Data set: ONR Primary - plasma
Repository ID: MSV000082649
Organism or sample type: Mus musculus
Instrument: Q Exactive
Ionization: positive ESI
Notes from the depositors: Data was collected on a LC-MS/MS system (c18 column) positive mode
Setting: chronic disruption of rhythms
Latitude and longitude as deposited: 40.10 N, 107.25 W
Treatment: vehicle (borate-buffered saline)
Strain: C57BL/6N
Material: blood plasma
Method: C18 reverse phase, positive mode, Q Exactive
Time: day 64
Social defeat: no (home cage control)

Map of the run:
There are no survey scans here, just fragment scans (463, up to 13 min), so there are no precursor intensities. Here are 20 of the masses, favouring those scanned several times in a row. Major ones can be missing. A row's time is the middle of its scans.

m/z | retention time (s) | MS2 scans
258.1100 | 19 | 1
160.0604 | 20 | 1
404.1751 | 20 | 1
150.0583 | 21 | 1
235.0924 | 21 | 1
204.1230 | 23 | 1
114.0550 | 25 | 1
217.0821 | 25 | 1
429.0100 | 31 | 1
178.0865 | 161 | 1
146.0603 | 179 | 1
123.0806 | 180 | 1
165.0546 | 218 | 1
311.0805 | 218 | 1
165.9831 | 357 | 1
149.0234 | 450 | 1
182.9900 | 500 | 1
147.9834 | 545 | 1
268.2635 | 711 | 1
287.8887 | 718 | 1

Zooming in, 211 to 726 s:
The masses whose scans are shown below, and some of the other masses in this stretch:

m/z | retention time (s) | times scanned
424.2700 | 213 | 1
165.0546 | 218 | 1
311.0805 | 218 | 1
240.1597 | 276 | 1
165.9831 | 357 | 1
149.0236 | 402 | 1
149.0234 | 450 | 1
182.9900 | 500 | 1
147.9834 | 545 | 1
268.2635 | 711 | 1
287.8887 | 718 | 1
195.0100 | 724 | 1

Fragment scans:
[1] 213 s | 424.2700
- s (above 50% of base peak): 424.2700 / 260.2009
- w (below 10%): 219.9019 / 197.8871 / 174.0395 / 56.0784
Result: Tentative composition C23H38NO6+. A better scan would help confirm this.
Assigned peaks: 424.2700 = C23H38NO6+ precursor | 260.2009 = C17H26NO+ | 174.0395 = C6H8NO5+
Candidates for C23H37NO6 [M+H]+, with the chance of each: CC(CCCNc1ccc(C(=O)OCC2OCC(O)C(O)C2O)cc1)CC(C)(C)C 10% | not listed 90%

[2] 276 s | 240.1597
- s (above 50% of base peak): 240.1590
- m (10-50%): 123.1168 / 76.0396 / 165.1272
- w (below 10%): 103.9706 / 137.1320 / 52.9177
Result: Likely formula C13H21NO3 ([M+H]+, ion C13H22NO3+). Class: Carboxylic acids and derivatives.
Assigned peaks: 240.1590 = C13H22NO3+ precursor | 165.1272 = C11H17O+ (loss of C2H5NO2) | 137.1320 = C10H17+ | 123.1168 = C9H15+ | 76.0396 = C2H6NO2+

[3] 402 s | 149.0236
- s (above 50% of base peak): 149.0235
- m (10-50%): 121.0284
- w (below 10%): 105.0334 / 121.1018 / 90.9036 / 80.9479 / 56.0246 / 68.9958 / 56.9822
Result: Ion formula C8H5O3+; adduct and structure open. A better scan would help confirm this.
Assigned peaks: 149.0235 = C8H5O3+ precursor | 121.0284 = C7H5O2+ (loss of CO) | 105.0334 = C7H5O+ (loss of CO2)

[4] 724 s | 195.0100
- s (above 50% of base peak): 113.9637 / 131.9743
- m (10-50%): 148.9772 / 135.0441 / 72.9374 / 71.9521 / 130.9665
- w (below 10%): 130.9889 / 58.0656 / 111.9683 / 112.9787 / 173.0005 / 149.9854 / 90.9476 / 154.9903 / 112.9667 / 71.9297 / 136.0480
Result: Likely inorganic or metal-containing ion.

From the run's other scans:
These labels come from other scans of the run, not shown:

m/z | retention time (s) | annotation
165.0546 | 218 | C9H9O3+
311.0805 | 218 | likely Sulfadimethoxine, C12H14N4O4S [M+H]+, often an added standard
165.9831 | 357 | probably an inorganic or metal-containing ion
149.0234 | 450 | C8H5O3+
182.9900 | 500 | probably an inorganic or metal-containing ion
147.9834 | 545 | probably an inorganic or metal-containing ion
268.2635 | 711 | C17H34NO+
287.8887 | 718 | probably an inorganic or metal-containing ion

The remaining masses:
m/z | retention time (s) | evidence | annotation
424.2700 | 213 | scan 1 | tentatively C23H38NO6+
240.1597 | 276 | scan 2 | probably C13H21NO3 [M+H]+
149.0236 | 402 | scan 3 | probably C8H5O3+
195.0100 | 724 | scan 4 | probably an inorganic or metal-containing ion